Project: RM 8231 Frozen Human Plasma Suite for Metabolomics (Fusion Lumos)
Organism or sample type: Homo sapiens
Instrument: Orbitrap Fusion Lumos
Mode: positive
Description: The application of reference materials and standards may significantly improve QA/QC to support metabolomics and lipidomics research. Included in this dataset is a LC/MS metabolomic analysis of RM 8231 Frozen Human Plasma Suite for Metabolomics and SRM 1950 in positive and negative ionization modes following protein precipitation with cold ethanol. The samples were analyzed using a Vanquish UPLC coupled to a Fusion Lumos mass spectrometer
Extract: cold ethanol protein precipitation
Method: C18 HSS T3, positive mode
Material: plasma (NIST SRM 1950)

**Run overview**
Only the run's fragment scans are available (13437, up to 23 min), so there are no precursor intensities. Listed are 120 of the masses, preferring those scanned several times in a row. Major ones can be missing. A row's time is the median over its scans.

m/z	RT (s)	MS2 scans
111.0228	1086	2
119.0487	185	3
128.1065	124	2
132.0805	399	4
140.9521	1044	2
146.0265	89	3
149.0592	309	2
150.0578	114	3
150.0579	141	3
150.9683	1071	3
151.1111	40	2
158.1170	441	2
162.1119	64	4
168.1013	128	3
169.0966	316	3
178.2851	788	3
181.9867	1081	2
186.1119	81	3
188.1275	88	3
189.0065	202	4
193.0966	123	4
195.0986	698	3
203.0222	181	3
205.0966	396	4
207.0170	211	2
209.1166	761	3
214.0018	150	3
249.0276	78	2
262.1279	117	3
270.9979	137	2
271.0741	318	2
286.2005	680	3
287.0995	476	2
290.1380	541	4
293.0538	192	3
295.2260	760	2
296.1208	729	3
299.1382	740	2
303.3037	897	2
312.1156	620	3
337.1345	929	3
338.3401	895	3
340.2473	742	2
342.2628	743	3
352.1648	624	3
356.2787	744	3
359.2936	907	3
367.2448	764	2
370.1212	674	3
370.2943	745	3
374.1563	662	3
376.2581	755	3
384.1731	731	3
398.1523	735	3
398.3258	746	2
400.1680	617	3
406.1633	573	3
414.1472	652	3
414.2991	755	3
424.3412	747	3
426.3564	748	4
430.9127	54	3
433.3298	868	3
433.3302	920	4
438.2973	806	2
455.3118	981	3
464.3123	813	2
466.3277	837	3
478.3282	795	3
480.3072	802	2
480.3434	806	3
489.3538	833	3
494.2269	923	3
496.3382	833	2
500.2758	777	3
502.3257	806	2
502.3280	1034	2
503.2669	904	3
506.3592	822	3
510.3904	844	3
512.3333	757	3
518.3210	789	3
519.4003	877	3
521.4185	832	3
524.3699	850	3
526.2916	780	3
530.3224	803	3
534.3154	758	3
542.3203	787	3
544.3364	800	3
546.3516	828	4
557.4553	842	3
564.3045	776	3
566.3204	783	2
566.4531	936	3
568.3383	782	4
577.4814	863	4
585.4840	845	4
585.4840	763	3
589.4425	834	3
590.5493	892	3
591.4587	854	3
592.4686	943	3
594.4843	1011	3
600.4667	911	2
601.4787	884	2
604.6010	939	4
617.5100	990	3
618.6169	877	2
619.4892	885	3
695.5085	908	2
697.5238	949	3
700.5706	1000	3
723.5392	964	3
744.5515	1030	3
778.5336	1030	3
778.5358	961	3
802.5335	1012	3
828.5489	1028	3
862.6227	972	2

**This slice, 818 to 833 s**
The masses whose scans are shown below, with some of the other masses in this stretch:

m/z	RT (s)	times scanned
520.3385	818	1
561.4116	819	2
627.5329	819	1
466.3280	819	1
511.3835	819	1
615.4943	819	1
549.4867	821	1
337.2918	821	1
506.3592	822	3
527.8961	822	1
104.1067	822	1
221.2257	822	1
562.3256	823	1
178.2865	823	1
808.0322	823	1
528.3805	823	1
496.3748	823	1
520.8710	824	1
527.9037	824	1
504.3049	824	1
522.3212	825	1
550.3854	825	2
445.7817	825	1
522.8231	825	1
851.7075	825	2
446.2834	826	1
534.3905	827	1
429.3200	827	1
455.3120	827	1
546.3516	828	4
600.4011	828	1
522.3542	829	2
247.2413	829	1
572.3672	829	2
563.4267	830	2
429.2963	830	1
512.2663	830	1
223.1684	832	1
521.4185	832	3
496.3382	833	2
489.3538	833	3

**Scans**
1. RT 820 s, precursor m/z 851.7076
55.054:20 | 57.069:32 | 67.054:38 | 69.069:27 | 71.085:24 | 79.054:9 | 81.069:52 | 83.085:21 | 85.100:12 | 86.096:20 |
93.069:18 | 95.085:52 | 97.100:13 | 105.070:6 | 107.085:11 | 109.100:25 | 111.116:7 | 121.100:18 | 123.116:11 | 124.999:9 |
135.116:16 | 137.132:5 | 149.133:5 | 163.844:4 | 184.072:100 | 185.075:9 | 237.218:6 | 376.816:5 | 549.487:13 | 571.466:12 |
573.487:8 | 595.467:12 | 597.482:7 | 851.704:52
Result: Small ions: 137.132 C10H17+, 135.116 C10H15+, 123.116 C9H15+, 121.100 C9H13+, 111.116 C8H15+, 109.100 C8H13+, 107.085 C8H11+, 105.070 C8H9+, 97.100 C7H13+, 95.085 C7H11+, 93.069 C7H9+, 86.096 C5H12N+, 85.100 C6H13+, 83.085 C6H11+, 81.069 C6H9+, 79.054 C6H7+, 71.085 C5H11+, 69.069 C5H9+, 67.054 C5H7+, 57.069 C4H9+, 55.054 C4H7+.

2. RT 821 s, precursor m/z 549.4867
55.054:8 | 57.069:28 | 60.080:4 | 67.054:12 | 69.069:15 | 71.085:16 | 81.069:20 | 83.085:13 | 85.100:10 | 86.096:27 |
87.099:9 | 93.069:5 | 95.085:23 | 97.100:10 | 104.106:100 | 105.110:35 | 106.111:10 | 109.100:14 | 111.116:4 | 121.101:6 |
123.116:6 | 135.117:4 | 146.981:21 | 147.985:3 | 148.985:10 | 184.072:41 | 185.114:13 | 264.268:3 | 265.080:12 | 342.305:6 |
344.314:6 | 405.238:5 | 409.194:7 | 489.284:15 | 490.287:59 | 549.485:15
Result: Small ions: 123.116 C9H15+, 121.101 C9H13+, 109.100 C8H13+, 104.106 C5H14NO+, 97.100 C7H13+, 95.085 C7H11+, 93.069 C7H9+, 86.096 C5H12N+, 85.100 C6H13+, 83.085 C6H11+, 81.069 C6H9+, 71.085 C5H11+, 69.069 C5H9+, 67.054 C5H7+, 57.069 C4H9+, 55.054 C4H7+. Commonly read as 104.106 (choline), though other structures fit.

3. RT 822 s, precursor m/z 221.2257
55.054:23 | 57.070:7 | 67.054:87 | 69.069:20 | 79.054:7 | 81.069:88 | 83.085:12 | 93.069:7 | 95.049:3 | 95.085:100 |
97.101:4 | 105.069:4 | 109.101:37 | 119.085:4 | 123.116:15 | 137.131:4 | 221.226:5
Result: The ion is C16H29+.
Peak formulas, by exact mass: 55.054 = C4H7+; 57.070 = C4H9+; 67.054 = C5H7+; 69.069 = C5H9+; 79.054 = C6H7+; 81.069 = C6H9+; 83.085 = C6H11+; 93.069 = C7H9+; 95.085 = C7H11+; 109.101 = C8H13+; 123.116 = C9H15+ loss of C7H14; 137.131 = C10H17+ loss of C6H12; 221.226 = precursor

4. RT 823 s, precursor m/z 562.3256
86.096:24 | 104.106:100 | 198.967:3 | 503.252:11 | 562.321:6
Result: A weak lead: LPC 18:0, C26H54NO7P, [M+K]+.
Peak formulas, by exact mass: 86.096 = C5H12N+; 104.106 = C5H14NO+; 503.252 = C23H45KO7P+ loss of C3H9N; 562.321 = precursor

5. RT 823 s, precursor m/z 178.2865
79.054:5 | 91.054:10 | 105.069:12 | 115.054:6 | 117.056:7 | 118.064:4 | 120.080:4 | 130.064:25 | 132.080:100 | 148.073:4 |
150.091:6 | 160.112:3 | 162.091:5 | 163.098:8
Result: Unknown.

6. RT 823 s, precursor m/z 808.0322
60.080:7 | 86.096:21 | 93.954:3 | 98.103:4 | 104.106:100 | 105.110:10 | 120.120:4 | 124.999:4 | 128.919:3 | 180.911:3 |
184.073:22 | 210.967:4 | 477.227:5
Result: Small ions: 104.106 C5H14NO+, 86.096 C5H12N+, 60.080 C3H10N+. Commonly read as 104.106 (choline), though other structures fit.

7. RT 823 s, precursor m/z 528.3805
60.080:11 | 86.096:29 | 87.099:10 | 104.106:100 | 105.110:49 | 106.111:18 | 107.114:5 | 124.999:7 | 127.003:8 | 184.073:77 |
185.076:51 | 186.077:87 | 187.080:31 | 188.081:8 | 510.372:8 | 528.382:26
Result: Small ions: 104.106 C5H14NO+, 86.096 C5H12N+, 60.080 C3H10N+. Commonly read as 104.106 (choline), though other structures fit.

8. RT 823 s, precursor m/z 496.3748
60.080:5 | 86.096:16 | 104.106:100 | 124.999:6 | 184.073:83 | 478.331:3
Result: A weak lead: LPC O-17:0, C25H54NO6P, [M+H]+.
Peak formulas, by exact mass: 60.080 = C3H10N+; 86.096 = C5H12N+; 104.106 = C5H14NO+; 124.999 = C2H6O4P+; 184.073 = C5H15NO4P+

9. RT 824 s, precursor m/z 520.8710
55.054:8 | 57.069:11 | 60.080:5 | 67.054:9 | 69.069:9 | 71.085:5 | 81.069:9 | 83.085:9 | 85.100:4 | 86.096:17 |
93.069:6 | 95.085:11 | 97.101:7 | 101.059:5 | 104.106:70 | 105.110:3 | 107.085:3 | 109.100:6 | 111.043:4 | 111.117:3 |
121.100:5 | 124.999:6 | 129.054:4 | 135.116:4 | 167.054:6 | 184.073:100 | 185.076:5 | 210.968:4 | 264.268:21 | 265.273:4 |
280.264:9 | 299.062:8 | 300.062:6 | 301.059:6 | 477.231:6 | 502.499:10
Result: Small ions: 121.100 C9H13+, 109.100 C8H13+, 104.106 C5H14NO+, 101.059 C5H9O2+, 97.101 C7H13+, 95.085 C7H11+, 93.069 C7H9+, 86.096 C5H12N+, 83.085 C6H11+, 81.069 C6H9+, 71.085 C5H11+, 69.069 C5H9+, 67.054 C5H7+, 60.080 C3H10N+, 57.069 C4H9+, 55.054 C4H7+. Commonly read as 104.106 (choline), though other structures fit.

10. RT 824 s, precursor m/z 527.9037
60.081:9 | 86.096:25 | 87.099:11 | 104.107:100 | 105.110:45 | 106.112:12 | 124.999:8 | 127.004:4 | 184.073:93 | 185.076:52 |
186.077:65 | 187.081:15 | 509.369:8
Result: Small ions: 104.107 C5H14NO+, 86.096 C5H12N+, 60.081 C3H10N+. Commonly read as 104.107 (choline), though other structures fit.

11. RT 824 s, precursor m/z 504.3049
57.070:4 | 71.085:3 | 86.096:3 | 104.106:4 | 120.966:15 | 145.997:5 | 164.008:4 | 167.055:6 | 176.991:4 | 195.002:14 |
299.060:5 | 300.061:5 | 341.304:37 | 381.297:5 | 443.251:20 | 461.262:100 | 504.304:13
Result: LPE 18:0, C23H48NO7P, [M+Na]+ (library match). Compound class: lysophosphatidylethanolamine.
Peak formulas, by exact mass: 145.997 = C2H6NNaO3P+; 164.008 = C2H8NNaO4P+; 176.991 = C3H7NaO5P+; 195.002 = C3H9NaO6P+; 341.304 = C21H41O3+; 443.251 = C21H41NaO6P+ loss of C2H7NO; 461.262 = C21H43NaO7P+ loss of C2H5N; 504.304 = precursor

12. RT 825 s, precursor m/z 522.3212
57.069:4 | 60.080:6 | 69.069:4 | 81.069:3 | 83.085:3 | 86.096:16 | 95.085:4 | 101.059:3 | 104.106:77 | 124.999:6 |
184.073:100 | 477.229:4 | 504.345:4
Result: Small ions: 104.106 C5H14NO+, 86.096 C5H12N+, 60.080 C3H10N+. Commonly read as 104.106 (choline), though other structures fit.

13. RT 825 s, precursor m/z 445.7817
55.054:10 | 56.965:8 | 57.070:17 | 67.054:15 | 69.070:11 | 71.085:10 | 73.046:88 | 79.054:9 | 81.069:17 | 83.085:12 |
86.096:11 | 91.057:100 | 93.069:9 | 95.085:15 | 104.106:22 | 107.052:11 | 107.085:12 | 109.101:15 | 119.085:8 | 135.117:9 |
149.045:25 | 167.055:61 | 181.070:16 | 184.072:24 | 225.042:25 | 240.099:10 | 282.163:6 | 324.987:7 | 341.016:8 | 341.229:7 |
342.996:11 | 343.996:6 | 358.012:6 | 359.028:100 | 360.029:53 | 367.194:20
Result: Likely siloxane background ion.

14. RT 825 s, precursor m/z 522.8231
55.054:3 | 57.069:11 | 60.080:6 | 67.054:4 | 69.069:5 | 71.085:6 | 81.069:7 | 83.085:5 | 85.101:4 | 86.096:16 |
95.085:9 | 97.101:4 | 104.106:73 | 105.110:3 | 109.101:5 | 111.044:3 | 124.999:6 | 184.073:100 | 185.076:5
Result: Small ions: 104.106 C5H14NO+, 95.085 C7H11+, 86.096 C5H12N+, 81.069 C6H9+, 71.085 C5H11+, 69.069 C5H9+, 60.080 C3H10N+, 57.069 C4H9+. Commonly read as 104.106 (choline), though other structures fit.

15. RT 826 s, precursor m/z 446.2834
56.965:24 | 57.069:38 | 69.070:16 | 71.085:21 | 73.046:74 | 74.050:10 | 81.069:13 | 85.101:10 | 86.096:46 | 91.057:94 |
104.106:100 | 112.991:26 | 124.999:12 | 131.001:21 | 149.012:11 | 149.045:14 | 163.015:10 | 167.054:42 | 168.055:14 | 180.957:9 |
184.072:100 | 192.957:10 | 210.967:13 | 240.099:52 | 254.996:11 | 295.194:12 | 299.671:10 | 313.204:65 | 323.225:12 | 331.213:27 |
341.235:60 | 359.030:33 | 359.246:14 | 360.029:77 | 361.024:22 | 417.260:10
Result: Small ions: 149.045 C6H5N4O+, 104.106 C5H14NO+, 86.096 C5H12N+, 85.101 C6H13+, 81.069 C6H9+, 71.085 C5H11+, 69.070 C5H9+, 57.069 C4H9+. Commonly read as 104.106 (choline), though other structures fit.

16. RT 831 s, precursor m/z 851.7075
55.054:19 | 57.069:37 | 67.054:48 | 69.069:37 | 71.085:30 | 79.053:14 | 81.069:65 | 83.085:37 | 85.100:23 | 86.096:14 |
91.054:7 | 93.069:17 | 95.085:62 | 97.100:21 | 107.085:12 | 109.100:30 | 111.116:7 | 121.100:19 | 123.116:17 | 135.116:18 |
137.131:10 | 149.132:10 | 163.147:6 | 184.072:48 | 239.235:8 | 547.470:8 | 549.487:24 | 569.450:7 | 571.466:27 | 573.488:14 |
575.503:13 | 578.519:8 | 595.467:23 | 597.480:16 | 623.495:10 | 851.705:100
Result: Small ions: 163.147 C12H19+, 149.132 C11H17+, 137.131 C10H17+, 135.116 C10H15+, 123.116 C9H15+, 121.100 C9H13+, 111.116 C8H15+, 109.100 C8H13+, 107.085 C8H11+, 97.100 C7H13+, 95.085 C7H11+, 93.069 C7H9+, 91.054 C7H7+, 86.096 C5H12N+, 85.100 C6H13+, 83.085 C6H11+, 81.069 C6H9+, 79.053 C6H7+, 71.085 C5H11+, 69.069 C5H9+, 67.054 C5H7+, 57.069 C4H9+, 55.054 C4H7+.

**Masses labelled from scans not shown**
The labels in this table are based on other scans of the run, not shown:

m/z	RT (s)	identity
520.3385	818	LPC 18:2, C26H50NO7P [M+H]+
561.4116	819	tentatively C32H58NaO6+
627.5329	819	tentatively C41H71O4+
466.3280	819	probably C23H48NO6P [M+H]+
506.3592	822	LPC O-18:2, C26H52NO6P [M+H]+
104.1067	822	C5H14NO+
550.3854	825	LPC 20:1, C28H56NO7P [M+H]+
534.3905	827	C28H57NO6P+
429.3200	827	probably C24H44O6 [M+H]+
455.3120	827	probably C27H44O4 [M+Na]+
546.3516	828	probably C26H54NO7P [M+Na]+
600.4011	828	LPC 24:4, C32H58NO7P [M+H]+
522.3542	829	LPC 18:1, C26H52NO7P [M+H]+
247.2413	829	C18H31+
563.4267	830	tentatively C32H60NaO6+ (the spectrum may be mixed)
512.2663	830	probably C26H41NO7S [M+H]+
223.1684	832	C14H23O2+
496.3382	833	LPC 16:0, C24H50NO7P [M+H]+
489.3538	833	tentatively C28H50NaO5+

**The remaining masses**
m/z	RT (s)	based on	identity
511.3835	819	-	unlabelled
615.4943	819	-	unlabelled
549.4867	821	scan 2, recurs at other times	unlabelled (perhaps background, or a peak's tail)
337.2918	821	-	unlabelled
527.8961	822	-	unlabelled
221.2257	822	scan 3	C16H29+
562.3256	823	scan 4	tentatively LPC 18:0, C26H54NO7P [M+K]+
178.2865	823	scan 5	unlabelled
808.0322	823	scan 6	unlabelled
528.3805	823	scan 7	unlabelled
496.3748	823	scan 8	tentatively LPC O-17:0, C25H54NO6P [M+H]+
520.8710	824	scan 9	unlabelled
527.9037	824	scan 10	unlabelled
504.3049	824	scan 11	putatively LPE 18:0, C23H48NO7P [M+Na]+
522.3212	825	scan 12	unlabelled
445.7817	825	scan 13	probably a siloxane background ion
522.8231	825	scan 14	unlabelled
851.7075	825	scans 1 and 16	unlabelled
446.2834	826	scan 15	unlabelled
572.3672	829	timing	probably [M+Na]+ of the molecule that gives 550.3854 (LPC 20:1)
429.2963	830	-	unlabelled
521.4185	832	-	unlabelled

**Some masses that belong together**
- At 825 s, 2 masses probably come from one molecule, LPC 20:1 (C28H56NO7P): 550.3854 [M+H]+ and 572.3672 [M+Na]+.